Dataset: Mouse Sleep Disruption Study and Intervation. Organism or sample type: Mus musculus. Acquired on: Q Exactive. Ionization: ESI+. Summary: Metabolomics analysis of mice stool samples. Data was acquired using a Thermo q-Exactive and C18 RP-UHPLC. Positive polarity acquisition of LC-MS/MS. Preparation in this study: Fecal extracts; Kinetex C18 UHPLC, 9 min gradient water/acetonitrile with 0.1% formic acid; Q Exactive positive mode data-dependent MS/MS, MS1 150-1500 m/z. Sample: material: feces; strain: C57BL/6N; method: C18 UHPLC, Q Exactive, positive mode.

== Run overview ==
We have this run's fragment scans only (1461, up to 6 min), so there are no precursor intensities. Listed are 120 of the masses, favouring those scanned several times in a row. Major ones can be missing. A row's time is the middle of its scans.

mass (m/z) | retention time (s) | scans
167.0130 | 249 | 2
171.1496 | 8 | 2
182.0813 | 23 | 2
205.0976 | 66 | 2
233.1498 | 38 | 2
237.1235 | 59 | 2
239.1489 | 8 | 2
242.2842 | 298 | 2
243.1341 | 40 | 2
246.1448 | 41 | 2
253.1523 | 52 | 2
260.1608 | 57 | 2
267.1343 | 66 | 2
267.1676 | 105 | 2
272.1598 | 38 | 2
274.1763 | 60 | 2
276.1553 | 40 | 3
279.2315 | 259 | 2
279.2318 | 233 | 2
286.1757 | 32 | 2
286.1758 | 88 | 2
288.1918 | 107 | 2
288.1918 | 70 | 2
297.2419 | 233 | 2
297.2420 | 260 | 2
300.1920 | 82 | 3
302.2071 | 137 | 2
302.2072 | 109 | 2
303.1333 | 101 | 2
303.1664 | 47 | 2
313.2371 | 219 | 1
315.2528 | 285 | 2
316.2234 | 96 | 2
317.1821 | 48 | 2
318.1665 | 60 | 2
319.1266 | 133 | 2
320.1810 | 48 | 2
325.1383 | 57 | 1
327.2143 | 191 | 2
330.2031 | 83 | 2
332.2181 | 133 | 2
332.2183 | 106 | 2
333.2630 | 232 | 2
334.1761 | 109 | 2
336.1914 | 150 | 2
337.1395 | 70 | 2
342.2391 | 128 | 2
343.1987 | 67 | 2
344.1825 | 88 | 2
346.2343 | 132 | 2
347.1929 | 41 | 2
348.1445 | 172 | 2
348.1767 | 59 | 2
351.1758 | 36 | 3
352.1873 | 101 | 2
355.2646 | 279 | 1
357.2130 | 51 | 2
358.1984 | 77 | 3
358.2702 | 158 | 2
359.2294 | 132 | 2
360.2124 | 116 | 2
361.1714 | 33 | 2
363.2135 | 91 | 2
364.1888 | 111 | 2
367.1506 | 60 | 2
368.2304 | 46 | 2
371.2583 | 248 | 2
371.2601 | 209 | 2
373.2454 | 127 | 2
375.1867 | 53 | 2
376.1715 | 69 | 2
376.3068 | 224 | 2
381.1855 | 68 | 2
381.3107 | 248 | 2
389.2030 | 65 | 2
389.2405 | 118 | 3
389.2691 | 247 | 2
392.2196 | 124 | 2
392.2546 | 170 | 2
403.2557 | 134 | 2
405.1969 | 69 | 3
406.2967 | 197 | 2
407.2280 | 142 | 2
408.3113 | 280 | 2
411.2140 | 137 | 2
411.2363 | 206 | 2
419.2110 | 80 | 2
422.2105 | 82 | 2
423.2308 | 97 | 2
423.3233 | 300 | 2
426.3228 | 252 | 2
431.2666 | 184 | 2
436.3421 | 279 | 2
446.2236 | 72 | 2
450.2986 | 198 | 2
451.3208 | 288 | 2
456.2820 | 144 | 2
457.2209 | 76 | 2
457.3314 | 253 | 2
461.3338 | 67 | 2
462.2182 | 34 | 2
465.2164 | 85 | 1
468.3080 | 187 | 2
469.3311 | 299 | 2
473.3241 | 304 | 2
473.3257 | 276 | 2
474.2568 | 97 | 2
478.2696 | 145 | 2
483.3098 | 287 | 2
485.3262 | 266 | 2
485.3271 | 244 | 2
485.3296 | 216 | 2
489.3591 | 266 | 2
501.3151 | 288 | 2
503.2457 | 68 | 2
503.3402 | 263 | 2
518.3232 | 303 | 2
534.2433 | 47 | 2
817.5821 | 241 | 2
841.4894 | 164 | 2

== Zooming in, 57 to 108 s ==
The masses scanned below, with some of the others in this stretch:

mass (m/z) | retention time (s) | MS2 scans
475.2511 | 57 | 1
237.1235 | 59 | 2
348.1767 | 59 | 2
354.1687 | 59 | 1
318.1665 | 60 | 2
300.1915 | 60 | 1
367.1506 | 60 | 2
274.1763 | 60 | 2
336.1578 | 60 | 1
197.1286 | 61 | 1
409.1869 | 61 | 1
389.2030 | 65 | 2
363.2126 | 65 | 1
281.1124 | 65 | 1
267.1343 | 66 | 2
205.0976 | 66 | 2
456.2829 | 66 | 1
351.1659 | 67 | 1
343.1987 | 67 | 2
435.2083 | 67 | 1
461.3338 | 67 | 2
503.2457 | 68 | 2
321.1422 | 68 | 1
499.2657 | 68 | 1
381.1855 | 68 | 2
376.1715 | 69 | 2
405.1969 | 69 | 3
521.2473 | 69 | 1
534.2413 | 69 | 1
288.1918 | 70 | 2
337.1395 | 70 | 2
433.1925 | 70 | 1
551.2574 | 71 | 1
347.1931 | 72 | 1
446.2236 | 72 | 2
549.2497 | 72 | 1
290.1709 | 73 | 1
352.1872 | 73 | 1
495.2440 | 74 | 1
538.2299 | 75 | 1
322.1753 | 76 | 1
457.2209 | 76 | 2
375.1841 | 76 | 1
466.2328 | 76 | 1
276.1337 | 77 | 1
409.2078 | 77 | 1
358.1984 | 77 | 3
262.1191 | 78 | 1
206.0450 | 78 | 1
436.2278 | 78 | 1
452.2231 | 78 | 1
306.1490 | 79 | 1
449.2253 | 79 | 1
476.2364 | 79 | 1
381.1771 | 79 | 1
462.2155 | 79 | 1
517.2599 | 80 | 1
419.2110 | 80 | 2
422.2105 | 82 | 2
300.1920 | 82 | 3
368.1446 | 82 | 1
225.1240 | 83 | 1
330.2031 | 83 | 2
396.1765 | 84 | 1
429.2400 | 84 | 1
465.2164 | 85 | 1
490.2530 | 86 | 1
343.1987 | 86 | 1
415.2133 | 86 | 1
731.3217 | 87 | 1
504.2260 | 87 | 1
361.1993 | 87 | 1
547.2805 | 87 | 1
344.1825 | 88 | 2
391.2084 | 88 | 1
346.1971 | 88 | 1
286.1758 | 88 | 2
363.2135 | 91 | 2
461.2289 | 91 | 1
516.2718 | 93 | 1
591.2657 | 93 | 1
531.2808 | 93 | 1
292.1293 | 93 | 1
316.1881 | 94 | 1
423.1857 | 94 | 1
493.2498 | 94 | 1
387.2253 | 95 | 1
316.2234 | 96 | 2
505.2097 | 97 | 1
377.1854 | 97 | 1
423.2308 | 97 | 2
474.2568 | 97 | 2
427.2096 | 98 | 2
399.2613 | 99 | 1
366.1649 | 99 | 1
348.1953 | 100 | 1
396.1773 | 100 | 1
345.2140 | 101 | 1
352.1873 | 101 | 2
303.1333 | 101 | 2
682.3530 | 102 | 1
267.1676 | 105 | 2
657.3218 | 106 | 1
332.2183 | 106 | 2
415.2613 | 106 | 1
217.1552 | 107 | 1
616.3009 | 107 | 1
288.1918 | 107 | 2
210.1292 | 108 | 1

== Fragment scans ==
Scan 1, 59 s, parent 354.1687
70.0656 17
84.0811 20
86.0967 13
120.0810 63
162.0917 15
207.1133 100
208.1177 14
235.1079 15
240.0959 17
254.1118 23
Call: [M+H]+ of C16H23N3O6; a weak lead is Ser-Phe-Thr, CC(O)C(NC(=O)C(Cc1ccccc1)NC(=O)C(N)CO)C(=O)O or something close to it. Estimated probability 0.52. Likely class: Polypeptides.
Annotated peaks: 235.1079 C12H15N2O3+ (loss of C4H9NO3) | 207.1133 C11H15N2O2+ (loss of C5H9NO4) | 162.0917 C10H12NO+ (loss of C6H12N2O5) | 86.0967 C5H12N+ | 84.0811 C5H10N+ | 70.0656 C4H8N+

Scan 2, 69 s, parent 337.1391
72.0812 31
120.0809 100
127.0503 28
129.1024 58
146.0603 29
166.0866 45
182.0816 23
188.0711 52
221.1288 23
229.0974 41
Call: C16H21N2O6+; most likely C16H20N2O6 as [M+H]+. No structure assigned. A better scan would help confirm this. Estimated probability 0.86.
Annotated peaks: 229.0974 C13H13N2O2+ (loss of C3H8O4) | 221.1288 C12H17N2O2+ (loss of C4H4O4) | 188.0711 C11H10NO2+ (loss of C5H11NO4) | 182.0816 C9H12NO3+ (loss of C7H9NO3) | 166.0866 C9H12NO2+ (loss of C7H9NO4) | 146.0603 C9H8NO+ (loss of C7H13NO5) | 129.1024 C6H13N2O+ | 127.0503 C5H7N2O2+ | 72.0812 C4H10N+

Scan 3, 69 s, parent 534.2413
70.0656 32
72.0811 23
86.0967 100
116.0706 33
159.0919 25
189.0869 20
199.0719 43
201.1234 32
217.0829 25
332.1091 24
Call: C21H36N5O11+; most likely C21H35N5O11 as [M+H]+. No structure assigned. A better scan would help confirm this. Estimated probability 0.73.
Annotated peaks: 332.1091 C12H18N3O8+ | 217.0829 C8H13N2O5+ | 201.1234 C9H17N2O3+ | 199.0719 C8H11N2O4+ | 189.0869 C7H13N2O4+ | 159.0919 C10H11N2+ | 116.0706 C5H10NO2+ | 86.0967 C5H12N+ | 72.0811 C4H10N+ | 70.0656 C4H8N+

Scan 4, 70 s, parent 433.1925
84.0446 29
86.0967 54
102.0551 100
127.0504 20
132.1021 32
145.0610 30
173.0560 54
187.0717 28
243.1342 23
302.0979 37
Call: C17H29N4O9+; most likely C17H28N4O9 as [M+H]+. No structure assigned. Estimated probability 0.88. Likely class: Polypeptides.
Annotated peaks: 302.0979 C11H16N3O7+ (loss of C6H13NO2) | 243.1342 C11H19N2O4+ (loss of C6H10N2O5) | 187.0717 C7H11N2O4+ | 173.0560 C6H9N2O4+ | 145.0610 C5H9N2O3+ | 132.1021 C6H14NO2+ | 127.0504 C5H7N2O2+ | 102.0551 C4H8NO2+ | 86.0967 C5H12N+ | 84.0446 C4H6NO+

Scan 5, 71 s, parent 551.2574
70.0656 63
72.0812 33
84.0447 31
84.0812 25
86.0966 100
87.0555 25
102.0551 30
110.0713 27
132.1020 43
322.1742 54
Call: Tentative composition C28H35N6O6+. Another ion of the same compound would help confirm this. Estimated probability 0.64.
Annotated peaks: 322.1742 C11H24N5O6+ | 132.1020 C6H14NO2+ | 110.0713 C5H8N3+ | 102.0551 C4H8NO2+ | 87.0555 C3H7N2O+ | 86.0966 C5H12N+ | 84.0812 C5H10N+ | 84.0447 C4H6NO+ | 72.0812 C4H10N+ | 70.0656 C4H8N+

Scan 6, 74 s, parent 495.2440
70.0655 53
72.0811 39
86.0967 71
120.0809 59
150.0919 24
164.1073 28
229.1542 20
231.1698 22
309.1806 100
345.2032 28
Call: Low-mass fragments fit 150.0919 C9H12NO+, 86.0967 C5H12N+, 72.0811 C4H10N+, 70.0655 C4H8N+.

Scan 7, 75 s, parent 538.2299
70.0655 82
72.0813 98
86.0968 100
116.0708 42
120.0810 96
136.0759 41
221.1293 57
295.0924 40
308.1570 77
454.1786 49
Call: Low-mass fragments fit 116.0708 C5H10NO2+, 86.0968 C5H12N+, 72.0813 C4H10N+, 70.0655 C4H8N+.

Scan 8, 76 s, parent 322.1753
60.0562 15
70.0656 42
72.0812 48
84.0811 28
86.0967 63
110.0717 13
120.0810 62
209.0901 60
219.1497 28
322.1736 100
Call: Low-mass fragments fit 86.0967 C5H12N+, 84.0811 C5H10N+, 72.0812 C4H10N+, 70.0656 C4H8N+.

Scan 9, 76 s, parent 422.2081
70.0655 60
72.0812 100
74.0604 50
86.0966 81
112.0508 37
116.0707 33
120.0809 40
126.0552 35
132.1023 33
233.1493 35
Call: Low-mass fragments fit 116.0707 C5H10NO2+, 86.0966 C5H12N+, 74.0604 C3H8NO+, 72.0812 C4H10N+, 70.0655 C4H8N+. Candidate ion formulas, none certain: C24H28N3O4+, score 0.42.

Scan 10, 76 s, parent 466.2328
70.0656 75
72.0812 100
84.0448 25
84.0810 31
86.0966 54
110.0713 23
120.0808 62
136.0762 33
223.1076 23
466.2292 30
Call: C21H32N5O7+; most likely C21H31N5O7 as [M+H]+. No structure assigned. A better scan would help confirm this. Estimated probability 0.80.
Annotated peaks: 466.2292 precursor | 223.1076 C11H15N2O3+ | 136.0762 C8H10NO+ | 110.0713 C5H8N3+ | 86.0966 C5H12N+ | 84.0810 C5H10N+ | 84.0448 C4H6NO+ | 72.0812 C4H10N+ | 70.0656 C4H8N+

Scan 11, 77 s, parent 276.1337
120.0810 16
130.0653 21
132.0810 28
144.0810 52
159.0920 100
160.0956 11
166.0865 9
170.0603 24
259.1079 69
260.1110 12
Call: [M+H]+ of C14H17N3O3; probably tryptophylalanine, CC(NC(=O)C(N)Cc1c[nH]c2ccccc12)C(=O)O or a near isomer. Estimated probability 0.75. Likely class: Carboxylic acids and derivatives.
Annotated peaks: 259.1079 C14H15N2O3+ (loss of NH3) | 170.0603 C11H8NO+ (loss of C3H10N2O2) | 166.0865 C9H12NO2+ (loss of C5H6N2O) | 159.0920 C10H11N2+ (loss of C4H7NO3) | 144.0810 C10H10N+ (loss of C4H8N2O3) | 132.0810 C9H10N+ (loss of C5H8N2O3) | 130.0653 C9H8N+ (loss of C5H10N2O3)

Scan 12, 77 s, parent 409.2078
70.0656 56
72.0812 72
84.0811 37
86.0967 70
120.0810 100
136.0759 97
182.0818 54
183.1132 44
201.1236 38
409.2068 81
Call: C19H29N4O6+; most likely C19H28N4O6 as [M+H]+. No structure assigned. A better scan would help confirm this. Estimated probability 0.84.
Annotated peaks: 409.2068 precursor | 201.1236 C9H17N2O3+ | 183.1132 C9H15N2O2+ | 182.0818 C9H12NO3+ | 136.0759 C8H10NO+ | 86.0967 C5H12N+ | 84.0811 C5H10N+ | 72.0812 C4H10N+ | 70.0656 C4H8N+

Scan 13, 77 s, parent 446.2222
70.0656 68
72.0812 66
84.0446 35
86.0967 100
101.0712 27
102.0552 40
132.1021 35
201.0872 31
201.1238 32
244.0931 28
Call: Low-mass fragments fit 102.0552 C4H8NO2+, 101.0712 C4H9N2O+, 86.0967 C5H12N+, 84.0446 C4H6NO+, 72.0812 C4H10N+, 70.0656 C4H8N+.

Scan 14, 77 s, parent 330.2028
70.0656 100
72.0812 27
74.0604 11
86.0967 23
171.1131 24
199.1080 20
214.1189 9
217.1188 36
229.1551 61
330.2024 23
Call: C15H28N3O5+; most likely C15H27N3O5 as [M+H]+. No structure assigned. Estimated probability 0.83.
Annotated peaks: 330.2024 precursor | 229.1551 C11H21N2O3+ (loss of C4H7NO2) | 217.1188 C9H17N2O4+ (loss of C6H11NO) | 214.1189 C9H16N3O3+ (loss of C6H12O2) | 199.1080 C9H15N2O3+ (loss of C6H13NO2) | 171.1131 C8H15N2O2+ (loss of C7H13NO3) | 86.0967 C5H12N+ | 74.0604 C3H8NO+ | 72.0812 C4H10N+ | 70.0656 C4H8N+

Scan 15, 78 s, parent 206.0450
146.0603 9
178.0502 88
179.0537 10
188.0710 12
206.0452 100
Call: Likely xanthurenic acid, O=C(O)c1cc(O)c2cccc(O)c2n1 (C10H7NO4, [M+H]+). Estimated probability 0.75. Likely class: Quinolines and derivatives.
Annotated peaks: 206.0452 precursor | 178.0502 C9H8NO3+ (loss of CO)
Possible structures for C10H7NO4 [M+H]+ (probability): xanthurenic acid, O=C(O)c1cc(O)c2cccc(O)c2n1: 0.75 | something else: 0.25

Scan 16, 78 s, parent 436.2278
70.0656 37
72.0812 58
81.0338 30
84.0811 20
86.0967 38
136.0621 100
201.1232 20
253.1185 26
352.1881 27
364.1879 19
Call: Low-mass fragments fit 86.0967 C5H12N+, 84.0811 C5H10N+, 72.0812 C4H10N+, 70.0656 C4H8N+.

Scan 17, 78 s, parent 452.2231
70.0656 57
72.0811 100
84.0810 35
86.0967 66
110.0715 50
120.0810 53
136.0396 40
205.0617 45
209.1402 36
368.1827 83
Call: Low-mass fragments fit 86.0967 C5H12N+, 84.0810 C5H10N+, 72.0811 C4H10N+, 70.0656 C4H8N+.

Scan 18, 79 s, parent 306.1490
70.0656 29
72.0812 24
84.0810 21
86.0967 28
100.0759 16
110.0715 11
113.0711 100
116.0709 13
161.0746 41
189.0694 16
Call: [M+H]+ of C12H23N3O4S; a weak lead is Gly-Met-Val, CSCCC(NC(=O)CN)C(=O)NC(C(=O)O)C(C)C or something close to it. Estimated probability 0.55. Likely class: Carboxylic acids and derivatives.
Annotated peaks: 189.0694 C7H13N2O2S+ (loss of C5H11NO2) | 161.0746 C6H13N2OS+ (loss of C6H11NO3) | 116.0709 C5H10NO2+ (loss of C7H14N2O2S) | 113.0711 C5H9N2O+ (loss of C7H15NO3S) | 110.0715 C5H8N3+ (loss of C7H16O4S) | 100.0759 C5H10NO+ | 86.0967 C5H12N+ | 84.0810 C5H10N+ | 72.0812 C4H10N+ | 70.0656 C4H8N+

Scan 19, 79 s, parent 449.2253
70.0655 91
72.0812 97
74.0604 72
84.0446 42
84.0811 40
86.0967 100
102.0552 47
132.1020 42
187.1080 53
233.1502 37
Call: Low-mass fragments fit 102.0552 C4H8NO2+, 86.0967 C5H12N+, 84.0811 C5H10N+, 84.0446 C4H6NO+, 74.0604 C3H8NO+, 72.0812 C4H10N+, 70.0655 C4H8N+.

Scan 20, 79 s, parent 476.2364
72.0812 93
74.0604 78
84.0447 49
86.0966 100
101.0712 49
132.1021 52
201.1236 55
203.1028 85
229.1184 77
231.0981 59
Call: Tentative composition C19H34N5O9+. Estimated probability 0.53.
Annotated peaks: 231.0981 C9H15N2O5+ | 229.1184 C10H17N2O4+ | 203.1028 C8H15N2O4+ | 201.1236 C9H17N2O3+ | 132.1021 C6H14NO2+ | 101.0712 C4H9N2O+ | 86.0966 C5H12N+ | 84.0447 C4H6NO+ | 74.0604 C3H8NO+ | 72.0812 C4H10N+

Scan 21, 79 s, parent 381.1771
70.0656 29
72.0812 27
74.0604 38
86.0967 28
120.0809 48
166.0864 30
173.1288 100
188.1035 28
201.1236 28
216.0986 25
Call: [M+H]+ of C17H24N4O6; probably Asn-Thr-Phe, CC(O)C(NC(=O)C(N)CC(N)=O)C(=O)NC(Cc1ccccc1)C(=O)O or a near isomer. Estimated probability 0.70.
Annotated peaks: 216.0986 C8H14N3O4+ (loss of C9H11NO2) | 201.1236 C9H17N2O3+ (loss of C8H8N2O3) | 188.1035 C7H14N3O3+ (loss of C10H11NO3) | 173.1288 C8H17N2O2+ | 166.0864 C9H12NO2+ | 86.0967 C5H12N+ | 74.0604 C3H8NO+ | 72.0812 C4H10N+ | 70.0656 C4H8N+

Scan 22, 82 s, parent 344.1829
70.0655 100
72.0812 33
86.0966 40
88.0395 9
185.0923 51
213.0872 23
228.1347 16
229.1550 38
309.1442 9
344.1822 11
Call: [M+H]+ of C15H25N3O6; a weak lead is Asp-Pro-Ile, CCC(C)C(NC(=O)C1CCCN1C(=O)C(N)CC(=O)O)C(=O)O or something close to it. Estimated probability 0.52.
Annotated peaks: 344.1822 precursor | 309.1442 C15H21N2O5+ (loss of H2O + NH3) | 229.1550 C11H21N2O3+ (loss of C4H5NO3) | 228.1347 C10H18N3O3+ (loss of C5H8O3) | 213.0872 C9H13N2O4+ (loss of C6H13NO2) | 185.0923 C8H13N2O3+ (loss of C7H13NO3) | 88.0395 C3H6NO2+ | 86.0966 C5H12N+ | 72.0812 C4H10N+ | 70.0655 C4H8N+
Possible structures for C15H25N3O6 [M+H]+ (probability): Asp-Pro-Ile, CCC(C)C(NC(=O)C1CCCN1C(=O)C(N)CC(=O)O)C(=O)O: 0.24 | Asp-Pro-Leu, CC(C)CC(NC(=O)C1CCCN1C(=O)C(N)CC(=O)O)C(=O)O: 0.16 | something else: 0.60

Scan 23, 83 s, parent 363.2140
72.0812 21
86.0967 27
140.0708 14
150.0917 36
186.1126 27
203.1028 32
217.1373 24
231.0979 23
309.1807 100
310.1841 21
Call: C16H31N2O7+; most likely C16H30N2O7 as [M+H]+. No structure assigned. Estimated probability 0.76.
Annotated peaks: 309.1807 C16H25N2O4+ (loss of 3 H2O) | 231.0979 C9H15N2O5+ (loss of C7H16O2) | 203.1028 C8H15N2O4+ (loss of C8H16O3) | 186.1126 C9H16NO3+ (loss of C7H15NO4) | 150.0917 C9H12NO+ | 140.0708 C7H10NO2+ | 86.0967 C5H12N+ | 72.0812 C4H10N+

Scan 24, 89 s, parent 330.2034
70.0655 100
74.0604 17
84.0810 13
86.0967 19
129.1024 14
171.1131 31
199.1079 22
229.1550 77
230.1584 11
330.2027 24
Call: C15H28N3O5+; most likely C15H27N3O5 as [M+H]+. No structure assigned. Estimated probability 0.98. Likely class: Carboxylic acids and derivatives.
Annotated peaks: 330.2027 precursor | 229.1550 C11H21N2O3+ (loss of C4H7NO2) | 199.1079 C9H15N2O3+ (loss of C6H13NO2) | 171.1131 C8H15N2O2+ (loss of C7H13NO3) | 129.1024 C6H13N2O+ | 86.0967 C5H12N+ | 84.0810 C5H10N+ | 74.0604 C3H8NO+ | 70.0655 C4H8N+
Possible structures for C15H27N3O5 [M+H]+ (probability): Thr-Pro-Ile, CCC(C)C(NC(=O)C1CCCN1C(=O)C(N)C(C)O)C(=O)O: 0.27 | Thr-Pro-Leu, CC(C)CC(NC(=O)C1CCCN1C(=O)C(N)C(C)O)C(=O)O: 0.15 | something else: 0.58

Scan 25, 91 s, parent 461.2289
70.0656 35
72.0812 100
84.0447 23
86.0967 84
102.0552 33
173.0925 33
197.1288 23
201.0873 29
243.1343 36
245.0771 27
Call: Low-mass fragments fit 102.0552 C4H8NO2+, 86.0967 C5H12N+, 84.0447 C4H6NO+, 72.0812 C4H10N+, 70.0656 C4H8N+. Candidate ion formulas, none certain: C24H33N2O7+, score 0.15.

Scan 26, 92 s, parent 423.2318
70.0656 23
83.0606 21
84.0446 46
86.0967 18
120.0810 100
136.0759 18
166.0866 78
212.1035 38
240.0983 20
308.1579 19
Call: Low-mass fragments fit 86.0967 C5H12N+, 84.0446 C4H6NO+, 83.0606 C4H7N2+, 70.0656 C4H8N+.

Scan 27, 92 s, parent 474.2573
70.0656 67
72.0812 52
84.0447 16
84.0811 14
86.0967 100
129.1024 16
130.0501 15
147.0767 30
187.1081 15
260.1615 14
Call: Tentative composition C20H36N5O8+. Estimated probability 0.74.
Annotated peaks: 260.1615 C11H22N3O4+ | 187.1081 C8H15N2O3+ | 147.0767 C5H11N2O3+ | 130.0501 C5H8NO3+ | 129.1024 C6H13N2O+ | 86.0967 C5H12N+ | 84.0811 C5H10N+ | 84.0447 C4H6NO+ | 72.0812 C4H10N+ | 70.0656 C4H8N+

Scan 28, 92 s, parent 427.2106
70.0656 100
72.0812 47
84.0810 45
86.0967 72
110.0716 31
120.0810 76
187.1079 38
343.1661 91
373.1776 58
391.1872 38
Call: Neutral losses: 3 H2O to 373.1776. Low-mass fragments fit 86.0967 C5H12N+, 84.0810 C5H10N+, 72.0812 C4H10N+, 70.0656 C4H8N+. Candidate ion formulas, none certain: C20H31N2O8+, score 0.17.

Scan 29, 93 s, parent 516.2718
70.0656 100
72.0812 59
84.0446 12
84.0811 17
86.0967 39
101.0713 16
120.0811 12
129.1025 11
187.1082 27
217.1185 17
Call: Low-mass fragments fit 101.0713 C4H9N2O+, 86.0967 C5H12N+, 84.0811 C5H10N+, 84.0446 C4H6NO+, 72.0812 C4H10N+, 70.0656 C4H8N+.

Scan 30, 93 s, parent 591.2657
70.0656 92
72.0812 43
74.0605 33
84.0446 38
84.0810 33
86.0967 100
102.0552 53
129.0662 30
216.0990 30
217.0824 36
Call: Low-mass fragments fit 102.0552 C4H8NO2+, 86.0967 C5H12N+, 84.0810 C5H10N+, 84.0446 C4H6NO+, 74.0605 C3H8NO+, 72.0812 C4H10N+, 70.0656 C4H8N+.

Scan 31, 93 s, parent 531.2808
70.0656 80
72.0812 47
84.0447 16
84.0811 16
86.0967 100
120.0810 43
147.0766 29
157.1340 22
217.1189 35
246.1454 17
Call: C22H39N6O9+; most likely C22H38N6O9 as [M+H]+. No structure assigned. A better scan would help confirm this. Estimated probability 0.79.
Annotated peaks: 246.1454 C10H20N3O4+ | 157.1340 C8H17N2O+ | 147.0766 C5H11N2O3+ | 86.0967 C5H12N+ | 84.0811 C5H10N+ | 84.0447 C4H6NO+ | 72.0812 C4H10N+ | 70.0656 C4H8N+

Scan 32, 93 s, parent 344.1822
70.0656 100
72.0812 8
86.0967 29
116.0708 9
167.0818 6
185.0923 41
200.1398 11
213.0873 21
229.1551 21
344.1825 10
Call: [M+H]+ of C15H25N3O6; a weak lead is Asp-Pro-Ile, CCC(C)C(NC(=O)C1CCCN1C(=O)C(N)CC(=O)O)C(=O)O or something close to it. Estimated probability 0.52.
Annotated peaks: 344.1825 precursor | 229.1551 C11H21N2O3+ (loss of C4H5NO3) | 213.0873 C9H13N2O4+ (loss of C6H13NO2) | 200.1398 C9H18N3O2+ (loss of C6H8O4) | 185.0923 C8H13N2O3+ (loss of C7H13NO3) | 167.0818 C8H11N2O2+ (loss of C7H15NO4) | 116.0708 C5H10NO2+ | 86.0967 C5H12N+ | 72.0812 C4H10N+ | 70.0656 C4H8N+
Possible structures for C15H25N3O6 [M+H]+ (probability): Asp-Pro-Ile, CCC(C)C(NC(=O)C1CCCN1C(=O)C(N)CC(=O)O)C(=O)O: 0.24 | Asp-Pro-Leu, CC(C)CC(NC(=O)C1CCCN1C(=O)C(N)CC(=O)O)C(=O)O: 0.16 | something else: 0.60

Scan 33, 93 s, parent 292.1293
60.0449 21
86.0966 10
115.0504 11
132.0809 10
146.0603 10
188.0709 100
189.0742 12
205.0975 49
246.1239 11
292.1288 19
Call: [M+H]+ of C14H17N3O4; probably NC(CO)C(=O)NC(Cc1c[nH]c2ccccc12)C(=O)O or a near isomer. Estimated probability 0.73. Likely class: Carboxylic acids and derivatives.
Annotated peaks: 292.1288 precursor | 246.1239 C13H16N3O2+ (loss of CH2O2) | 205.0975 C11H13N2O2+ (loss of C3H5NO2) | 188.0709 C11H10NO2+ (loss of C3H8N2O2) | 146.0603 C9H8NO+ (loss of C5H10N2O3) | 132.0809 C9H10N+ (loss of C5H8N2O4) | 115.0504 C4H7N2O2+ (loss of C10H11NO2) | 86.0966 C5H12N+ | 60.0449 C2H6NO+

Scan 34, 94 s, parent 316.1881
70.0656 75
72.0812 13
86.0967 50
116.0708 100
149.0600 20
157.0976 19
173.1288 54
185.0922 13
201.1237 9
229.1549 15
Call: C14H26N3O5+; most likely C14H25N3O5 as [M+H]+. No structure assigned. Estimated probability 0.96. Likely class: Carboxylic acids and derivatives.
Annotated peaks: 229.1549 C11H21N2O3+ (loss of C3H5NO2) | 201.1237 C9H17N2O3+ (loss of C5H9NO2) | 185.0922 C8H13N2O3+ (loss of C6H13NO2) | 173.1288 C8H17N2O2+ (loss of C6H9NO3) | 157.0976 C7H13N2O2+ (loss of C7H13NO3) | 149.0600 C9H9O2+ | 116.0708 C5H10NO2+ | 86.0967 C5H12N+ | 72.0812 C4H10N+ | 70.0656 C4H8N+
Possible structures for C14H25N3O5 [M+H]+ (probability): Ser-Ile-Pro, CCC(C)C(NC(=O)C(N)CO)C(=O)N1CCCC1C(=O)O: 0.17 | Ser-Leu-Pro, CC(C)CC(NC(=O)C(N)CO)C(=O)N1CCCC1C(=O)O: 0.05 | Ile-Ser-Pro, CCC(C)C(N)C(=O)NC(CO)C(=O)N1CCCC1C(=O)O: 0.05 | something else: 0.73

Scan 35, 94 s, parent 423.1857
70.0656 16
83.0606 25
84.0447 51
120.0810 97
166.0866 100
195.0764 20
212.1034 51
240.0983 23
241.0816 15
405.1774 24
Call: C19H27N4O7+; most likely C19H26N4O7 as [M+H]+. No structure assigned. Estimated probability 1.00.
Annotated peaks: 405.1774 C19H25N4O6+ (loss of H2O) | 241.0816 C10H13N2O5+ (loss of C9H14N2O2) | 240.0983 C10H14N3O4+ (loss of C9H13NO3) | 212.1034 C9H14N3O3+ | 195.0764 C9H11N2O3+ | 166.0866 C9H12NO2+ | 84.0447 C4H6NO+ | 83.0606 C4H7N2+ | 70.0656 C4H8N+
Possible structures for C19H26N4O7 [M+H]+ (probability): Gln-Glu-Phe, NC(=O)CCC(N)C(=O)NC(CCC(=O)O)C(=O)NC(Cc1ccccc1)C(=O)O: 0.27 | Glu-Gln-Phe, NC(=O)CCC(NC(=O)C(N)CCC(=O)O)C(=O)NC(Cc1ccccc1)C(=O)O: 0.10 | something else: 0.63

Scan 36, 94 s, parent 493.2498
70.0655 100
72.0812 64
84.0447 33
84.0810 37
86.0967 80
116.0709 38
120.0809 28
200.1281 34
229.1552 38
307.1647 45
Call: Tentative composition C20H37N4O10+. Another ion of the same compound would help confirm this. Estimated probability 0.77.
Annotated peaks: 229.1552 C11H21N2O3+ | 200.1281 C10H18NO3+ | 116.0709 C5H10NO2+ | 86.0967 C5H12N+ | 84.0810 C5H10N+ | 84.0447 C4H6NO+ | 72.0812 C4H10N+ | 70.0655 C4H8N+

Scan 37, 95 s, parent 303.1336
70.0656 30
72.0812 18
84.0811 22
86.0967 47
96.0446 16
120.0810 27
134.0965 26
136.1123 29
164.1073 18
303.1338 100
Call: Tentative composition C16H19N2O4+. A better scan would help confirm this. Estimated probability 0.72.
Annotated peaks: 303.1338 precursor | 164.1073 C10H14NO+ (loss of C6H5NO3) | 136.1123 C9H14N+ (loss of C7H5NO4) | 134.0965 C9H12N+ (loss of C7H7NO4) | 96.0446 C5H6NO+ | 86.0967 C5H12N+ | 84.0811 C5H10N+ | 72.0812 C4H10N+ | 70.0656 C4H8N+
Possible structures for C16H18N2O4 [M+H]+ (probability): Aspergillspin B, OCC(O)C(O)CC(O)c1nccc2c1[nH]c1ccccc12: 0.42 | something else: 0.58

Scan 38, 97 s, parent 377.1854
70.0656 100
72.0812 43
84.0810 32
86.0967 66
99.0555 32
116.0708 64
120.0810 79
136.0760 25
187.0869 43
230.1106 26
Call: C15H29N4O5S+; most likely C15H28N4O5S as [M+H]+. No structure assigned. A better scan would help confirm this. Estimated probability 0.84.
Annotated peaks: 187.0869 C11H11N2O+ | 136.0760 C8H10NO+ | 116.0708 C5H10NO2+ | 99.0555 C4H7N2O+ | 86.0967 C5H12N+ | 84.0810 C5H10N+ | 72.0812 C4H10N+ | 70.0656 C4H8N+

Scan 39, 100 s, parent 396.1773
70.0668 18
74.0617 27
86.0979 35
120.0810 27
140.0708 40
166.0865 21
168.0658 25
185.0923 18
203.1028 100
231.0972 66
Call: [M+H]+ of C18H25N3O7; a weak lead is Thr-Glu-Phe, CC(O)C(N)C(=O)NC(CCC(=O)O)C(=O)NC(Cc1ccccc1)C(=O)O or something close to it. Estimated probability 0.65. Likely class: Carboxylic acids and derivatives.
Annotated peaks: 231.0972 C9H15N2O5+ (loss of C9H11NO2) | 203.1028 C8H15N2O4+ (loss of C10H11NO3) | 185.0923 C8H13N2O3+ | 168.0658 C8H10NO3+ | 166.0865 C9H12NO2+ | 140.0708 C7H10NO2+

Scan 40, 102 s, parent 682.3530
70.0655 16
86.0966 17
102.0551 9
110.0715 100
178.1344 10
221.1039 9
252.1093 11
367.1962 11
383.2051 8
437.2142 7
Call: C29H48N9O10+; most likely C29H47N9O10 as [M+H]+. No structure assigned. Estimated probability 0.90. Likely class: Polypeptides.
Annotated peaks: 221.1039 C10H13N4O2+ | 178.1344 C10H16N3+ | 110.0715 C5H8N3+ | 102.0551 C4H8NO2+ | 86.0966 C5H12N+ | 70.0655 C4H8N+

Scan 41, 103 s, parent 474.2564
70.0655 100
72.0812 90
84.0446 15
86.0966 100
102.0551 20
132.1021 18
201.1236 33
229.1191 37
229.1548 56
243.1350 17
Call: Tentative composition C20H36N5O8+. Estimated probability 0.51.
Annotated peaks: 243.1350 C11H19N2O4+ | 229.1548 C11H21N2O3+ | 229.1191 C10H17N2O4+ | 201.1236 C9H17N2O3+ | 132.1021 C6H14NO2+ | 102.0551 C4H8NO2+ | 86.0966 C5H12N+ | 84.0446 C4H6NO+ | 72.0812 C4H10N+ | 70.0655 C4H8N+

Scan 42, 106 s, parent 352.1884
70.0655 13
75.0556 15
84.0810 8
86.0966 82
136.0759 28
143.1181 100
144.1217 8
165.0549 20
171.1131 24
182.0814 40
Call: C17H26N3O5+; most likely C17H25N3O5 as [M+H]+. No structure assigned. Estimated probability 1.00.
Annotated peaks: 182.0814 C9H12NO3+ (loss of C8H14N2O2) | 171.1131 C8H15N2O2+ (loss of C9H11NO3) | 165.0549 C9H9O3+ (loss of C8H17N3O2) | 143.1181 C7H15N2O+ | 136.0759 C8H10NO+ | 86.0966 C5H12N+ | 84.0810 C5H10N+ | 75.0556 C2H7N2O+ | 70.0655 C4H8N+
Possible structures for C17H25N3O5 [M+H]+ (probability): Gly-Leu-Tyr, CC(C)CC(NC(=O)CN)C(=O)NC(Cc1ccc(O)cc1)C(=O)O: 0.07 | Gly-Ile-Tyr, CCC(C)C(NC(=O)CN)C(=O)NC(Cc1ccc(O)cc1)C(=O)O: 0.06 | Ile-Gly-Tyr, CCC(C)C(N)C(=O)NCC(=O)NC(Cc1ccc(O)cc1)C(=O)O: 0.06 | Leu-Gly-Tyr, CC(C)CC(N)C(=O)NCC(=O)NC(Cc1ccc(O)cc1)C(=O)O: 0.05 | something else: 0.76

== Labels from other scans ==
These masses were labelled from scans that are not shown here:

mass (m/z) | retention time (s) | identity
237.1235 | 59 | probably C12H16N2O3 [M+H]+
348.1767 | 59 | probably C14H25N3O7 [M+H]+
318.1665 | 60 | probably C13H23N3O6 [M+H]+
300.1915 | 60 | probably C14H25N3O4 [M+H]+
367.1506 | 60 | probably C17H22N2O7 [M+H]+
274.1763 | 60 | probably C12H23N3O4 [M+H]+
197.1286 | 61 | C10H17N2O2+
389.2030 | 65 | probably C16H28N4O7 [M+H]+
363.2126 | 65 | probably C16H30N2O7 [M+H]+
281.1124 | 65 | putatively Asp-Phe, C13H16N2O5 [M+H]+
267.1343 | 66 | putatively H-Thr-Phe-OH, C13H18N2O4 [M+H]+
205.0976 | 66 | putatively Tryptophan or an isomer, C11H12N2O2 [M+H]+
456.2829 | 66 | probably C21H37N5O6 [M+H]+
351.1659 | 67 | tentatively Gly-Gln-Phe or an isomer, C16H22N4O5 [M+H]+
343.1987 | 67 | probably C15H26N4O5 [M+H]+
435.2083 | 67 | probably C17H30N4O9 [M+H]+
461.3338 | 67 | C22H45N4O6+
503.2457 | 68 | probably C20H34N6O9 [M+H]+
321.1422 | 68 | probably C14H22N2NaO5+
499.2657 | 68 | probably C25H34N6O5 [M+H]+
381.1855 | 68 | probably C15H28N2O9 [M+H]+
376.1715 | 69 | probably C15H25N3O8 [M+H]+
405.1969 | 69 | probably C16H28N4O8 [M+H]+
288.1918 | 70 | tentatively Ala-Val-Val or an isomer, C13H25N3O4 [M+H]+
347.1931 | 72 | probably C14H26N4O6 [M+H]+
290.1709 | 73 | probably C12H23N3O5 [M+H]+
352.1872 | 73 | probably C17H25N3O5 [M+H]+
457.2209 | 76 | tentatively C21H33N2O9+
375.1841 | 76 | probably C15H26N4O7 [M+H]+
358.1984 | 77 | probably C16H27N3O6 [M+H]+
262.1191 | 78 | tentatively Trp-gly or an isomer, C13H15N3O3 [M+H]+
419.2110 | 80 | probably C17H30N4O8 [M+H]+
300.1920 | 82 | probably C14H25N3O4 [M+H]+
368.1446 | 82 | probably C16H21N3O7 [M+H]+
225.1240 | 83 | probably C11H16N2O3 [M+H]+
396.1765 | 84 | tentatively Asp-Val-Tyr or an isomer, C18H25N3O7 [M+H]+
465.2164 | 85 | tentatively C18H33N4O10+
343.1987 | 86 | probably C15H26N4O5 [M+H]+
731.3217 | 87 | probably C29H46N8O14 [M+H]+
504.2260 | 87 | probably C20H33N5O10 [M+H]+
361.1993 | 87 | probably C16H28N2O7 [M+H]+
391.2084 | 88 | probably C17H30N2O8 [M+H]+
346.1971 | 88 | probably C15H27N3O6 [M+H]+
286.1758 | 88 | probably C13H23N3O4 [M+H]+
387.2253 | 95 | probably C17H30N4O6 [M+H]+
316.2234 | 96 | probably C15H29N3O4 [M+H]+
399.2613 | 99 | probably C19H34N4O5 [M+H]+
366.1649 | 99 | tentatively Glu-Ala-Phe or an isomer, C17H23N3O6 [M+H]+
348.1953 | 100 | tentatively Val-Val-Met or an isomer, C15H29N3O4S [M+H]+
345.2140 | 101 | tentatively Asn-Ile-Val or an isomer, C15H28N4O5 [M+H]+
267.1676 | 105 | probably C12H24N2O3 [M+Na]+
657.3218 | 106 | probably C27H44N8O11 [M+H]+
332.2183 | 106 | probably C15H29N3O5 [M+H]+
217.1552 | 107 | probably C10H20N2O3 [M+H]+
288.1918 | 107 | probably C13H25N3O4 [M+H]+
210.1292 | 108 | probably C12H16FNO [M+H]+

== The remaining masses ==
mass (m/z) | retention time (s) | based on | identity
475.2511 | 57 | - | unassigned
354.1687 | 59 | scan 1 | tentatively Ser-Phe-Thr or an isomer, C16H23N3O6 [M+H]+
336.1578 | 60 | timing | probably [M+H-H2O]+ of the molecule that gives 354.1687 (tentatively Ser-Phe-Thr or an isomer)
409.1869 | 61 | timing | probably [2M+H]+ of the molecule that gives 205.0976 (putatively Tryptophan or an isomer)
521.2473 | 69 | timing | probably [M+Na]+ of the molecule that gives 499.2657 (C25H34N6O5)
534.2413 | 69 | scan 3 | probably C21H35N5O11 [M+H]+
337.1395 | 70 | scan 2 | probably C16H20N2O6 [M+H]+
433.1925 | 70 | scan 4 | probably C17H28N4O9 [M+H]+
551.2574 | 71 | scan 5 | tentatively C28H35N6O6+
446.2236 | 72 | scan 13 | unassigned
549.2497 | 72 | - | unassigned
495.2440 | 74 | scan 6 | unassigned
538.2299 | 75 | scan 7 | unassigned
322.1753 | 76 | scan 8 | unassigned
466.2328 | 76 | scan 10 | probably C21H31N5O7 [M+H]+
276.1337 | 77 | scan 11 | likely tryptophylalanine or an isomer, C14H17N3O3 [M+H]+
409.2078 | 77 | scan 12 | probably C19H28N4O6 [M+H]+
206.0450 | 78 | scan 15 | likely xanthurenic acid, C10H7NO4 [M+H]+
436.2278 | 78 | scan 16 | unassigned
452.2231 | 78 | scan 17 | unassigned
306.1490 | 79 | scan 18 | tentatively Gly-Met-Val or an isomer, C12H23N3O4S [M+H]+
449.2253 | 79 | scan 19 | unassigned
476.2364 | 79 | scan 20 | tentatively C19H34N5O9+
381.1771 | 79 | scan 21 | likely Asn-Thr-Phe or an isomer, C17H24N4O6 [M+H]+
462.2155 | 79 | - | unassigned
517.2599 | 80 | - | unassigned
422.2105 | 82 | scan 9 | unassigned
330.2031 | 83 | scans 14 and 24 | probably C15H27N3O5 [M+H]+
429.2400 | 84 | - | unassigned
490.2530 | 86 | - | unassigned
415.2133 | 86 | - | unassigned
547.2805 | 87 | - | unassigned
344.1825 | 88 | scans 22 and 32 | tentatively Asp-Pro-Ile or an isomer, C15H25N3O6 [M+H]+
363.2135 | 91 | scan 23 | probably C16H30N2O7 [M+H]+
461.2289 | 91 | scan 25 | unassigned
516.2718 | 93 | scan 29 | unassigned
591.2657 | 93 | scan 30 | unassigned
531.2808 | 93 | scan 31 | probably C22H38N6O9 [M+H]+
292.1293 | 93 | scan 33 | likely NC(CO)C(=O)NC(Cc1c[nH]c2ccccc12)C(=O)O or an isomer, C14H17N3O4 [M+H]+
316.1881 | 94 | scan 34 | probably C14H25N3O5 [M+H]+
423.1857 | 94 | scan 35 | probably C19H26N4O7 [M+H]+
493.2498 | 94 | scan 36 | tentatively C20H37N4O10+
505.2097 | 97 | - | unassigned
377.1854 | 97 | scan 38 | probably C15H28N4O5S [M+H]+
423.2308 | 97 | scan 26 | unassigned
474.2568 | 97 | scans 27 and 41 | tentatively C20H36N5O8+
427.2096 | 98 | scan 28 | unassigned
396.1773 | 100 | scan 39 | tentatively Thr-Glu-Phe or an isomer, C18H25N3O7 [M+H]+
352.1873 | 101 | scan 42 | probably C17H25N3O5 [M+H]+
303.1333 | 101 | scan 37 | tentatively C16H19N2O4+
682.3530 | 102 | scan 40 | probably C29H47N9O10 [M+H]+
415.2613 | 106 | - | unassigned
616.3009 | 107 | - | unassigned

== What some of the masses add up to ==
- At 59 s, 2 masses probably come from one molecule, tentatively Ser-Phe-Thr or an isomer (C16H23N3O6): 354.1687 [M+H]+ and 336.1578 [M+H-H2O]+.
- At 66 s, 2 masses probably come from one molecule, putatively Tryptophan or an isomer (C11H12N2O2): 205.0976 [M+H]+ and 409.1869 [2M+H]+.
- At 68 s, 2 masses probably come from one molecule, C25H34N6O5: 499.2657 [M+H]+ and 521.2473 [M+Na]+.